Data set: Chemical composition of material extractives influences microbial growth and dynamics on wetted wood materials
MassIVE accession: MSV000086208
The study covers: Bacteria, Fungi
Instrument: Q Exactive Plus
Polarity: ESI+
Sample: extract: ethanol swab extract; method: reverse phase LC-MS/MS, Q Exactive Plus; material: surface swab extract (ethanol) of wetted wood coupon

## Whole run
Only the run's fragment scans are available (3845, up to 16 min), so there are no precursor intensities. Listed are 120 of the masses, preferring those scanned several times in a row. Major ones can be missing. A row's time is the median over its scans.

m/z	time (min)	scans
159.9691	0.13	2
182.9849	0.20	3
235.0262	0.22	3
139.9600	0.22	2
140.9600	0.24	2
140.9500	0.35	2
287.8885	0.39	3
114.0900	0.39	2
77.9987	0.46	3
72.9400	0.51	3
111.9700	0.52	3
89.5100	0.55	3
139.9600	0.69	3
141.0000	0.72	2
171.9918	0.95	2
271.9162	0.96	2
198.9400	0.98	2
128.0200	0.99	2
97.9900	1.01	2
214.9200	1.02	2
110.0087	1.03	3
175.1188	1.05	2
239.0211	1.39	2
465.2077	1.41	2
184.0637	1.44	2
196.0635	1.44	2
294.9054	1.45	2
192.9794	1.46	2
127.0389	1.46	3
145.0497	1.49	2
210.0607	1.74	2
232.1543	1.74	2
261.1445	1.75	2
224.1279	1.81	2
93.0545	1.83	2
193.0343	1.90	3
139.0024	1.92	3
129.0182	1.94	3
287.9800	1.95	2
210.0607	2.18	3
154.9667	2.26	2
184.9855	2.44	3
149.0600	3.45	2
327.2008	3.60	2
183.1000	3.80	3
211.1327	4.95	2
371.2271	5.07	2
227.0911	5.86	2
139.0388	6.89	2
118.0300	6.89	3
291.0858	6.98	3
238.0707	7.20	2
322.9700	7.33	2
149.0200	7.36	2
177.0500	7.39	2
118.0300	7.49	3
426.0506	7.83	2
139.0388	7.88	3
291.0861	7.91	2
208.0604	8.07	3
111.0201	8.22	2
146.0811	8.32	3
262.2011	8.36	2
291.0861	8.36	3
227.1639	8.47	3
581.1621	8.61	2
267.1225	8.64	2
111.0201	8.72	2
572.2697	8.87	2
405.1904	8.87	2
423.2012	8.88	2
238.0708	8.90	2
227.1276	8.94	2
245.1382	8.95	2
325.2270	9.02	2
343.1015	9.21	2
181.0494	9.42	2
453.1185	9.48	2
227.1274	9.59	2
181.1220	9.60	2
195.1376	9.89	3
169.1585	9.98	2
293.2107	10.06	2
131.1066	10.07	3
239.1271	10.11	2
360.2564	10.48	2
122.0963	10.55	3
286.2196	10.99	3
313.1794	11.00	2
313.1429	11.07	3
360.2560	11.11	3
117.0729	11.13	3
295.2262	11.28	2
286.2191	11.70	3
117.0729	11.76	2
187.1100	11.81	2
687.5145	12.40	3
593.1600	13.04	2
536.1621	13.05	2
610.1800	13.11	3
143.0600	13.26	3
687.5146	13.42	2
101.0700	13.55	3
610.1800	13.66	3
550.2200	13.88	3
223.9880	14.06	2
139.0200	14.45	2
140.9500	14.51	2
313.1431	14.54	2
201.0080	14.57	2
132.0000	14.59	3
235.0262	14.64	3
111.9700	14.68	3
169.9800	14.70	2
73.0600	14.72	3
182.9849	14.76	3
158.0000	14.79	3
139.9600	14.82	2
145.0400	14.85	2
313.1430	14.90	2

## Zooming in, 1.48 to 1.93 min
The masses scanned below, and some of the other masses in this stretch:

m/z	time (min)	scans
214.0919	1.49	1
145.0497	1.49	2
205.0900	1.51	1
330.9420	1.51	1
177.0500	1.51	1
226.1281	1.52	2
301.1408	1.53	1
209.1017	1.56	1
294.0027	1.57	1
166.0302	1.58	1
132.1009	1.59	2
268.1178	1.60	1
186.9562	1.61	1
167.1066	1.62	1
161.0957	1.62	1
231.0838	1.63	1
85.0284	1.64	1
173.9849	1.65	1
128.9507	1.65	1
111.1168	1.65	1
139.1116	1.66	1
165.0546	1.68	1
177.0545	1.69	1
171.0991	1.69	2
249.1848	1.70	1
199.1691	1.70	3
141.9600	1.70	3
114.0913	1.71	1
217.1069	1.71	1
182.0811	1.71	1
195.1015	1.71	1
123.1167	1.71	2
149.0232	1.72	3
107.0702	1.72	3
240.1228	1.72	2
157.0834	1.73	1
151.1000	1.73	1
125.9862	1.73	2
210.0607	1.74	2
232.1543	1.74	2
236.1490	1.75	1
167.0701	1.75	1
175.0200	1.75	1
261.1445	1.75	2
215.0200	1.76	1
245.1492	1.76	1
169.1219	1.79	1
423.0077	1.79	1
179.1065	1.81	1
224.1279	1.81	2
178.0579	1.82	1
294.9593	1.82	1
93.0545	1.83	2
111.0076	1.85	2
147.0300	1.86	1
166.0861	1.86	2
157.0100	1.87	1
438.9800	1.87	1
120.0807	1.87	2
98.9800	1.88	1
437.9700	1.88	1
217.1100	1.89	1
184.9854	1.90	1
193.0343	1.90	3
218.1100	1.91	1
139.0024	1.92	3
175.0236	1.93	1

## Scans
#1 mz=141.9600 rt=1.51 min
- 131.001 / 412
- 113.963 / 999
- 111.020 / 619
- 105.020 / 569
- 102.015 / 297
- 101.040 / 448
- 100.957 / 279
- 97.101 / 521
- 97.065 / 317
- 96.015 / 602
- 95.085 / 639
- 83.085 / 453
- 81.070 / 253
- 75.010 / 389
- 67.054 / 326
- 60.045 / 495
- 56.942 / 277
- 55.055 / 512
Probably not a sample metabolite as such: iron adduct ion, FeC3H4NO2+. A better scan would help confirm this. (p = 0.90)

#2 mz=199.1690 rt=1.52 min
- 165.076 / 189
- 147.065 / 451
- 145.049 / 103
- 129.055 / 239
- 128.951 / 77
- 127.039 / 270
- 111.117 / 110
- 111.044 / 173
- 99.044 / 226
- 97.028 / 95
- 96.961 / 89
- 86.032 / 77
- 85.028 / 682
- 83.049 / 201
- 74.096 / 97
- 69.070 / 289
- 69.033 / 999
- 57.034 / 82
Small ions: 111.117 C8H15+, 69.070 C5H9+, 57.034 C3H5O+.

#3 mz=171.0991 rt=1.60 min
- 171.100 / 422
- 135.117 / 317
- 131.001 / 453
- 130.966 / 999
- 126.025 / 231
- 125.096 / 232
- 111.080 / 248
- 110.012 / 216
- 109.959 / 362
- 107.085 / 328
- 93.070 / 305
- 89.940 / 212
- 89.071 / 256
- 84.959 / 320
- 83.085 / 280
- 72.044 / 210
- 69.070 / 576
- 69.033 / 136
Unassigned.

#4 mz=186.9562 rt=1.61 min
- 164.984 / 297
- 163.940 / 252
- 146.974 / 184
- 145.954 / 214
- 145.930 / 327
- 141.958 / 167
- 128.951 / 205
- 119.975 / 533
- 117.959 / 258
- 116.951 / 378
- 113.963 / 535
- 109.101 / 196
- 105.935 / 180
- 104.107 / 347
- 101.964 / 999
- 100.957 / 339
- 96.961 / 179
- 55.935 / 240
Reads as inorganic or metal-containing ion. (p = 0.80)

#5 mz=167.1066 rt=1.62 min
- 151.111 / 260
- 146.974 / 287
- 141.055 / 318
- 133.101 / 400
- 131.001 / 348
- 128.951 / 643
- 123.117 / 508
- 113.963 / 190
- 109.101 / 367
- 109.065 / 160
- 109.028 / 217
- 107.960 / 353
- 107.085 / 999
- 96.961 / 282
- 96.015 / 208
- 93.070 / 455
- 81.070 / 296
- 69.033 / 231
Ion C10H15O2+, likely [M+H]+ of C10H14O2; structure open. (p = 0.71).
Peak formulas, by exact mass:
- 123.117 = C9H15+ (CO2 lost)
- 109.101 = C8H13+ (C2H2O2 lost)
- 109.065 = C7H9O+ (C3H6O lost)
- 109.028 = C6H5O2+ (C4H10 lost)
- 107.085 = C8H11+ (C2H4O2 lost)
- 93.070 = C7H9+ (C3H6O2 lost)
- 81.070 = C6H9+ (C4H6O2 lost)
- 69.033 = C4H5O+ (C6H10O lost)
Structure candidates for C10H14O2 [M+H]+, most likely first:
- Nepetalactone, CC1=COC(=O)C2C(C)CCC12, p=0.07
- Wine lactone, CC1=CC2OC(=O)C(C)C2CC1, p=0.04
- none of these, p=0.89

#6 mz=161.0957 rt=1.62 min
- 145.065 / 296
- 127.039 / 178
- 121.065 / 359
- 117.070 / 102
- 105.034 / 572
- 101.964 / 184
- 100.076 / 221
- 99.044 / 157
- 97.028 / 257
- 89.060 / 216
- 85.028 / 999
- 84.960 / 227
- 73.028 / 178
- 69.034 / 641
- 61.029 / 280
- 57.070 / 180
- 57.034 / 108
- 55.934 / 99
Ion formula probably C9H14NaO+. This ion alone may not settle the call. Much of the strong signal is not assigned to this ion.

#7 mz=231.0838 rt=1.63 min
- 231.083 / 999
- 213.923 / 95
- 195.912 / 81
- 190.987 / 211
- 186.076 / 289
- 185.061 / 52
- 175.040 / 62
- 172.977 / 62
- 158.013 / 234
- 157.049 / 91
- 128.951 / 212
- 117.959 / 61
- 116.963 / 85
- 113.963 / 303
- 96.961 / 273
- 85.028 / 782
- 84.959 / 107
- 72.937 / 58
The ion is C8H16NaO6+. A better scan would help confirm this.

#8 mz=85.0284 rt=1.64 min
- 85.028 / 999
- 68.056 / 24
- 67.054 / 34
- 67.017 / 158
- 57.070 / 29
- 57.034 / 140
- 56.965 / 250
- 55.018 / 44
Ion formula probably C4H5O2+. May be an in-source fragment. (p = 0.68).
Peak formulas, by exact mass:
- 85.028 = precursor
- 67.017 = C4H3O+ (H2O lost)
- 57.034 = C3H5O+ (CO lost)
- 55.018 = C3H3O+ (CH2O lost)

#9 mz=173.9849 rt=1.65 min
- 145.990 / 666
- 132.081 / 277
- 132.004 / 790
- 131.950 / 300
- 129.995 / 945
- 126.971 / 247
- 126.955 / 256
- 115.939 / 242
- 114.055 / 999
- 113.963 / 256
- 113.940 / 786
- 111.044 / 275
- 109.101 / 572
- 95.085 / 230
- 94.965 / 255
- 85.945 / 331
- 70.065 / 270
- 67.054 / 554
Probably not a sample metabolite as such: iron adduct ion, FeC4H8NO3+. (p = 0.93)

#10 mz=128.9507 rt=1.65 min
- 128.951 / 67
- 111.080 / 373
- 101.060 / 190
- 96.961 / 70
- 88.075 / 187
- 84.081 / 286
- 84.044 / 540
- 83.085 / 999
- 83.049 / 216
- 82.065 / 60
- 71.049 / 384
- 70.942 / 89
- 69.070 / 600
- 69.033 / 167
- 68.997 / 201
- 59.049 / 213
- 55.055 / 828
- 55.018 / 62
Unknown.

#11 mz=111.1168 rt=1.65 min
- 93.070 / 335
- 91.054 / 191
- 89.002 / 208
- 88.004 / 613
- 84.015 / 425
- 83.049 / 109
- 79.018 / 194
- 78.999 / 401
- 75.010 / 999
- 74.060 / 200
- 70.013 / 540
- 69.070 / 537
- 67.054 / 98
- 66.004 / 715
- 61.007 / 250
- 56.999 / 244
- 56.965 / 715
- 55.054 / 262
Ion formula probably C8H15+. This ion alone may not settle the call. Much of the strong signal is not assigned to this ion.

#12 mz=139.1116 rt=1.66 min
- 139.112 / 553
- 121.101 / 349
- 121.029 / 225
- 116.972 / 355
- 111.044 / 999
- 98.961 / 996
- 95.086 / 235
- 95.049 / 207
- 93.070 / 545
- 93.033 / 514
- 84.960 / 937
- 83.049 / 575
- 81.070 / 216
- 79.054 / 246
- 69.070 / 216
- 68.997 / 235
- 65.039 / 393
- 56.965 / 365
The ion is C9H15O+. Much of the strong signal is not assigned to this ion.

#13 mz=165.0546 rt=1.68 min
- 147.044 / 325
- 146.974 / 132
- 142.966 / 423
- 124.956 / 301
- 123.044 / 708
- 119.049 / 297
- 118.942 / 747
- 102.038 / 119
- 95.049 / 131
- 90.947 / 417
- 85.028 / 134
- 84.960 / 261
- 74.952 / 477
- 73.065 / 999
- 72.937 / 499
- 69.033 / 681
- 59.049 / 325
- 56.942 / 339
The ion is C9H9O3+. May be an in-source fragment.

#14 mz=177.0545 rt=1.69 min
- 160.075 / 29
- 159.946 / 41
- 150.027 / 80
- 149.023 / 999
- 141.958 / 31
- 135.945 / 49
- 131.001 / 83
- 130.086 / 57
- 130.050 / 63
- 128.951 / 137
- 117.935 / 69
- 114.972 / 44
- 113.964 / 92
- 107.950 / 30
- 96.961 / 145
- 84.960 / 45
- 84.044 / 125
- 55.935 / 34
Tentatively Monoethyl phthalate, CCOC(=O)c1ccccc1C(=O)O (C10H10O4, [M+H-H2O]+). (p = 0.65).
Peak formulas, by exact mass:
- 149.023 = C8H5O3+ (C2H4 lost)
Structure candidates for C10H10O4 [M+H-H2O]+, most likely first:
- Monoethyl phthalate, CCOC(=O)c1ccccc1C(=O)O, p=0.65
- none of these, p=0.35

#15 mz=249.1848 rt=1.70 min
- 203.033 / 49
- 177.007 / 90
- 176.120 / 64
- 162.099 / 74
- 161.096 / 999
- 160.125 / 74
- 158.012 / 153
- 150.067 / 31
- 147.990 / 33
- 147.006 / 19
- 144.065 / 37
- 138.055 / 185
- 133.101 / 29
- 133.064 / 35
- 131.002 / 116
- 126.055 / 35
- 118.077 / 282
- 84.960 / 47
Ion C16H25O2+, likely [M+H]+ of C16H24O2; structure open. A better scan would help confirm this. (p = 0.88).
Peak formulas, by exact mass:
- 161.096 = C11H13O+ (C5H12O lost)

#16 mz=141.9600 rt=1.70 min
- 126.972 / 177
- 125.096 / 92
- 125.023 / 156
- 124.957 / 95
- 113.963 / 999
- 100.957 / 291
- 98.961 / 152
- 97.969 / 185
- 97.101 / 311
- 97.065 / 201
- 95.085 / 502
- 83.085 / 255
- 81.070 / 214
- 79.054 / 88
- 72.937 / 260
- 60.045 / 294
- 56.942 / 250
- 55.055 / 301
Probably not a sample metabolite as such: iron adduct ion, FeC3H4NO2+. A better scan would help confirm this. (p = 0.95)

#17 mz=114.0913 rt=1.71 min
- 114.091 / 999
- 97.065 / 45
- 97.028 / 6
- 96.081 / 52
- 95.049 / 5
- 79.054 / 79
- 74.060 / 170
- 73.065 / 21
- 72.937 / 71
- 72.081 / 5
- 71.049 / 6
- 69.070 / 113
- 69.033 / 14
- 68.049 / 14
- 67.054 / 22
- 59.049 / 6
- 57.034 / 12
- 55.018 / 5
The ion is C6H12NO+. (p = 1.00).
Peak formulas, by exact mass:
- 114.091 = precursor
- 97.065 = C6H9O+ (NH3 lost)
- 96.081 = C6H10N+ (H2O lost)
- 79.054 = C6H7+ (H2O + NH3 lost)
- 74.060 = C3H8NO+ (C3H4 lost)
- 73.065 = C4H9O+ (C2H3N lost)
- 69.070 = C5H9+ (CH3NO lost)
- 69.033 = C4H5O+ (C2H7N lost)
- 68.049 = C4H6N+ (C2H6O lost)
- 67.054 = C5H7+ (CH5NO lost)
- 57.034 = C3H5O+ (C3H7N lost)

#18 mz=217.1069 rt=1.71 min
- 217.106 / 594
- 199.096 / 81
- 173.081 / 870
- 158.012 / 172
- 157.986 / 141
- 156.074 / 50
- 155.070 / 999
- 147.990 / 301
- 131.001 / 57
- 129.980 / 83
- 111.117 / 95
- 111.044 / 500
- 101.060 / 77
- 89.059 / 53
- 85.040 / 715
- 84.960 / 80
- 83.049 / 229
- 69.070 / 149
Tentatively Lactone G (AA-DEG), O=C1CCCCC(=O)OCCOCCO1 (C10H16O5, [M+H]+). (p = 0.63).
Peak formulas, by exact mass:
- 217.106 = precursor
- 199.096 = C10H15O4+ (H2O lost)
- 173.081 = C8H13O4+ (C2H4O lost)
- 155.070 = C8H11O3+ (C2H6O2 lost)
- 111.117 = C8H15+
- 111.044 = C6H7O2+
- 101.060 = C5H9O2+
- 89.059 = C4H9O2+
- 83.049 = C5H7O+
- 69.070 = C5H9+
Structure candidates, most likely first:
- Lactone G (AA-DEG), O=C1CCCCC(=O)OCCOCCO1 as [M+H]+, p=0.63
- bis(2-hydroxyethyl) hexanedioate, O=C(CCCCC(=O)OCCO)OCCO as [M+H-H2O]+, p=0.07
- 6-[2-(2-hydroxyethoxy)ethoxy]-6-oxohexanoic acid, O=C(O)CCCCC(=O)OCCOCCO as [M+H-H2O]+, p=0.06
- none of these, p=0.24

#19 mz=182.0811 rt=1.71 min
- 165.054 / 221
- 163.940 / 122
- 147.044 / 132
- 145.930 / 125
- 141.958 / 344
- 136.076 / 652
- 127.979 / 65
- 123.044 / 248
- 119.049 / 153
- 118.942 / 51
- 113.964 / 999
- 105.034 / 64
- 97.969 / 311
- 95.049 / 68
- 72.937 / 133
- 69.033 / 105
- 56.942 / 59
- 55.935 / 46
The ion is C9H12NO3+. Much of the strong signal is not assigned to this ion.

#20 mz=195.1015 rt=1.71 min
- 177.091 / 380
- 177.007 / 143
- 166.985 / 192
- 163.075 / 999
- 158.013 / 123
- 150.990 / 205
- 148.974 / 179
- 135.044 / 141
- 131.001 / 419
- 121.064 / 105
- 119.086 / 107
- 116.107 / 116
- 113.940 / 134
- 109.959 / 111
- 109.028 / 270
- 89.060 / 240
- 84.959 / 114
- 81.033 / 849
Ion C11H15O3+, likely [M+H]+ of C11H14O3; structure open. (p = 0.86).
Peak formulas, by exact mass:
- 177.091 = C11H13O2+ (H2O lost)
- 163.075 = C10H11O2+ (CH4O lost)
- 135.044 = C8H7O2+ (C3H8O lost)
- 121.064 = C8H9O+ (C3H6O2 lost)
- 119.086 = C9H11+ (C2H4O3 lost)
- 109.028 = C6H5O2+ (C5H10O lost)
- 81.033 = C5H5O+

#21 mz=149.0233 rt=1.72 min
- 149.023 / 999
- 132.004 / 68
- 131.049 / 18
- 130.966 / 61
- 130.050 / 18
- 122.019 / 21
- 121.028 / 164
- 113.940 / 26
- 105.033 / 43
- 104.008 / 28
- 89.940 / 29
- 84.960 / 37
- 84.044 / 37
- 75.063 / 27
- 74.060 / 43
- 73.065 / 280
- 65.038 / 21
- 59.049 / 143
The ion is C8H5O3+. A better scan would help confirm this.

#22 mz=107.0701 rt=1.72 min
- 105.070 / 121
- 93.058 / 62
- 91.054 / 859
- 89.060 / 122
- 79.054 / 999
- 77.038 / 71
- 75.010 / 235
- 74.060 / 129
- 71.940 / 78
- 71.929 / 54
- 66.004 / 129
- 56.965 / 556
The ion is C4H11O3+. Much of the strong signal is not assigned to this ion.

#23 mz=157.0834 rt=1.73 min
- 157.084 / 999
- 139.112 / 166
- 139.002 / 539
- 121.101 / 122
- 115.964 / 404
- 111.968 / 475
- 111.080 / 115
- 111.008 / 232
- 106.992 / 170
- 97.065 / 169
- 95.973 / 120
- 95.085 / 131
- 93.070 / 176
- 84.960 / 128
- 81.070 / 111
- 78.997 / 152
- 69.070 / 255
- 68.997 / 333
Ion formula probably C6H14NaO3+. A better scan would help confirm this. Much of the strong signal is not assigned to this ion.

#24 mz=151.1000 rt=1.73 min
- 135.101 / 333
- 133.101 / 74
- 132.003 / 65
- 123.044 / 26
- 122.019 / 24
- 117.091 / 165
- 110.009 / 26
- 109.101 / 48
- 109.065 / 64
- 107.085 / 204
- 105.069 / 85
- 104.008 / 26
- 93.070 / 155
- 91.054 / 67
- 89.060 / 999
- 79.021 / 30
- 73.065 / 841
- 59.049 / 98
Unassigned.

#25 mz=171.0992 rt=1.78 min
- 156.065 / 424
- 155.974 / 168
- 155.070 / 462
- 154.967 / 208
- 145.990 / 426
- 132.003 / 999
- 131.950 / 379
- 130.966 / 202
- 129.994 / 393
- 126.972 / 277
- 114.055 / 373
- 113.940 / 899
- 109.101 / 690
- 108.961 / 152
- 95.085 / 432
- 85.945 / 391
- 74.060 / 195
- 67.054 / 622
Ion formula probably C7H16NaO3+. This ion alone may not settle the call. Much of the strong signal is not assigned to this ion.

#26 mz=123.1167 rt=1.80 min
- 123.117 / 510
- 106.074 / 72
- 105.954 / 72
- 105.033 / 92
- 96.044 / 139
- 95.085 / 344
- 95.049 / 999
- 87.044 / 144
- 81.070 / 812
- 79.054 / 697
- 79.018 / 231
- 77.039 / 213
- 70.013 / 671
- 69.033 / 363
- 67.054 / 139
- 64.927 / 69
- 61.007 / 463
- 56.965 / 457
Ion formula probably C9H15+. May be an in-source fragment.

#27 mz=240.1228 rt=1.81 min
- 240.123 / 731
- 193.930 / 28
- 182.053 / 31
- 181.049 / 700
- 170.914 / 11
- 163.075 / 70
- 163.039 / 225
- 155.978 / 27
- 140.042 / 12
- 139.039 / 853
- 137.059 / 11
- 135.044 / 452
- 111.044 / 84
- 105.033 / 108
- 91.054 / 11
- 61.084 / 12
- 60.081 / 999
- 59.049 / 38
The ion is C12H18NO4+. (p = 1.00). Likely class: Carboxylic acids and derivatives.
Peak formulas, by exact mass:
- 240.123 = precursor
- 181.049 = C9H9O4+ (C3H9N lost)
- 163.075 = C10H11O2+ (C2H7NO2 lost)
- 163.039 = C9H7O3+
- 139.039 = C7H7O3+
- 135.044 = C8H7O2+
- 111.044 = C6H7O2+
- 105.033 = C7H5O+
- 60.081 = C3H10N+
Structure candidates for C12H17NO4 [M]+, most likely first:
- 3-(3,4-dihydroxyphenyl)-2-(trimethylazaniumyl)propanoate, C[N+](C)(C)C(Cc1ccc(O)c(O)c1)C(=O)[O-], p=0.40
- none of these, p=0.60

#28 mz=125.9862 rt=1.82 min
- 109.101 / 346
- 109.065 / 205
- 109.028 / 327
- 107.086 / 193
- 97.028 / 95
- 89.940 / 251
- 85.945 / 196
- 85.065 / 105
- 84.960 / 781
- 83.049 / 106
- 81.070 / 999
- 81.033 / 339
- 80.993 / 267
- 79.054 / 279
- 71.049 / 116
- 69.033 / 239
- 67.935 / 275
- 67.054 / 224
Unknown.

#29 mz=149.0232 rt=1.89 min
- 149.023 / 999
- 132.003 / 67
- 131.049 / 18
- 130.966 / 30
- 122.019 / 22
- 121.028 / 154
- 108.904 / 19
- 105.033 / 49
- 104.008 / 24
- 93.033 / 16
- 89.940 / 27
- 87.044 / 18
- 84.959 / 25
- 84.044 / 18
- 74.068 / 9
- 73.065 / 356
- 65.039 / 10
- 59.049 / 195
The ion is C8H5O3+. A better scan would help confirm this.

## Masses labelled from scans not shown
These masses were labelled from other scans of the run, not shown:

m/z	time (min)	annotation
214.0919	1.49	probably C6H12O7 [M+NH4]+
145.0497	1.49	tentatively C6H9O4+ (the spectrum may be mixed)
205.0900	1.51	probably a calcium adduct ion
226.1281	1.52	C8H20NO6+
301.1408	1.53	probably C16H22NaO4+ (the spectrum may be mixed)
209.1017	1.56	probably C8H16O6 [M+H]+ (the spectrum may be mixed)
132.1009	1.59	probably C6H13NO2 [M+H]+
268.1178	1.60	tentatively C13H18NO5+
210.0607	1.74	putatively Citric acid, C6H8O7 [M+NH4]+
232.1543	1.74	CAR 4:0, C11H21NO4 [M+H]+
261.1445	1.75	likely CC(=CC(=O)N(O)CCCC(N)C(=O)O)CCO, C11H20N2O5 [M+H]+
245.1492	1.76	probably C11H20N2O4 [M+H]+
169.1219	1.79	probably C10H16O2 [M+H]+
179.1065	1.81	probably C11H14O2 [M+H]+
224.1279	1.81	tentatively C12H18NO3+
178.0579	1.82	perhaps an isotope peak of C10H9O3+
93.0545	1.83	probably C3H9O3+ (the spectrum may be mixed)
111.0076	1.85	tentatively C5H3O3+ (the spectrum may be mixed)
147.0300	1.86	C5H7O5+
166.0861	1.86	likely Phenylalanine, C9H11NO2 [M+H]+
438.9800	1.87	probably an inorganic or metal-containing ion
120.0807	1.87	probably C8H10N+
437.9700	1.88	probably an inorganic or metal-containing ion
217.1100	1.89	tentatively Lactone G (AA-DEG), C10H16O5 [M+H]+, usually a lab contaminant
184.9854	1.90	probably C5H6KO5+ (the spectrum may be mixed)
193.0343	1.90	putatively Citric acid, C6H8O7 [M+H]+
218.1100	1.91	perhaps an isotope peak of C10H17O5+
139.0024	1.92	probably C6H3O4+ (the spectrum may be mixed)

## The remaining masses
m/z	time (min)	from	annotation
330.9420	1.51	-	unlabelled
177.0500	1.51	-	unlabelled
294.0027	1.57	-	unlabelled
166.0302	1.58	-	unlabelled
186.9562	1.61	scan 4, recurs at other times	probably an inorganic or metal-containing ion (perhaps background, or a peak's tail)
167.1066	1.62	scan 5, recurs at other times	probably C10H14O2 [M+H]+ (perhaps background, or a peak's tail)
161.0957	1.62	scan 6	tentatively C9H14NaO+ (the spectrum may be mixed)
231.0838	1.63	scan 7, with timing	probably [M+Na]+ of the molecule that gives 209.1017 (C8H16O6)
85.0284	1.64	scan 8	tentatively C4H5O2+
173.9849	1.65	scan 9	probably an iron adduct ion
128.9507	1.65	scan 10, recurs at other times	unlabelled (perhaps background, or a peak's tail)
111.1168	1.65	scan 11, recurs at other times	tentatively C8H15+ (the spectrum may be mixed) (perhaps background, or a peak's tail)
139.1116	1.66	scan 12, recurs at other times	probably C9H15O+ (the spectrum may be mixed) (perhaps background, or a peak's tail)
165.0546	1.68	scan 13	probably C9H9O3+
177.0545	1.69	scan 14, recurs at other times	tentatively Monoethyl phthalate, C10H10O4 [M+H-H2O]+, usually a lab contaminant (perhaps background, or a peak's tail)
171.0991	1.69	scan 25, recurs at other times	tentatively C7H16NaO3+ (the spectrum may be mixed) (perhaps background, or a peak's tail)
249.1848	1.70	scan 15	probably C16H24O2 [M+H]+
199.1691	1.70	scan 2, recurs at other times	unlabelled (perhaps background, or a peak's tail)
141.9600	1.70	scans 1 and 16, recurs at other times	probably an iron adduct ion (perhaps background, or a peak's tail)
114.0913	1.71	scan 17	C6H12NO+
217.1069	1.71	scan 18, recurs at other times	tentatively Lactone G (AA-DEG), C10H16O5 [M+H]+, usually a lab contaminant (perhaps background, or a peak's tail)
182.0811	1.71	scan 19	probably C9H12NO3+ (the spectrum may be mixed)
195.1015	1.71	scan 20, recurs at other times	probably C11H14O3 [M+H]+ (perhaps background, or a peak's tail)
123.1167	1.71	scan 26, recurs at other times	tentatively C9H15+ (perhaps background, or a peak's tail)
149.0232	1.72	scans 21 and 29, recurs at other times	probably C8H5O3+ (perhaps background, or a peak's tail)
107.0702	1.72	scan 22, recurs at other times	probably C4H11O3+ (the spectrum may be mixed) (perhaps background, or a peak's tail)
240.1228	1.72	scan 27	C12H18NO4+
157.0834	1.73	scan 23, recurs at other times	tentatively C6H14NaO3+ (the spectrum may be mixed) (perhaps background, or a peak's tail)
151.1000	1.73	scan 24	unlabelled
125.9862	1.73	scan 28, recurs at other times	unlabelled (perhaps background, or a peak's tail)
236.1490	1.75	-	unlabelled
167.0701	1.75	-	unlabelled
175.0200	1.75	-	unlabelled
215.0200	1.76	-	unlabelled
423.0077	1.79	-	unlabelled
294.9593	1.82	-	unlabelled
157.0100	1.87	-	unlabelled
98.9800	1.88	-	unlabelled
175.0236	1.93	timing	probably [M+H-H2O]+ of the molecule that gives 193.0343 (putatively Citric acid)

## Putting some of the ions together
- At 1.56 min, 2 masses probably come from one molecule, C8H16O6: 209.1017 [M+H]+ and 231.0838 [M+Na]+.
- At 1.90 min, 2 masses probably come from one molecule, putatively Citric acid (C6H8O7): 193.0343 [M+H]+ and 175.0236 [M+H-H2O]+.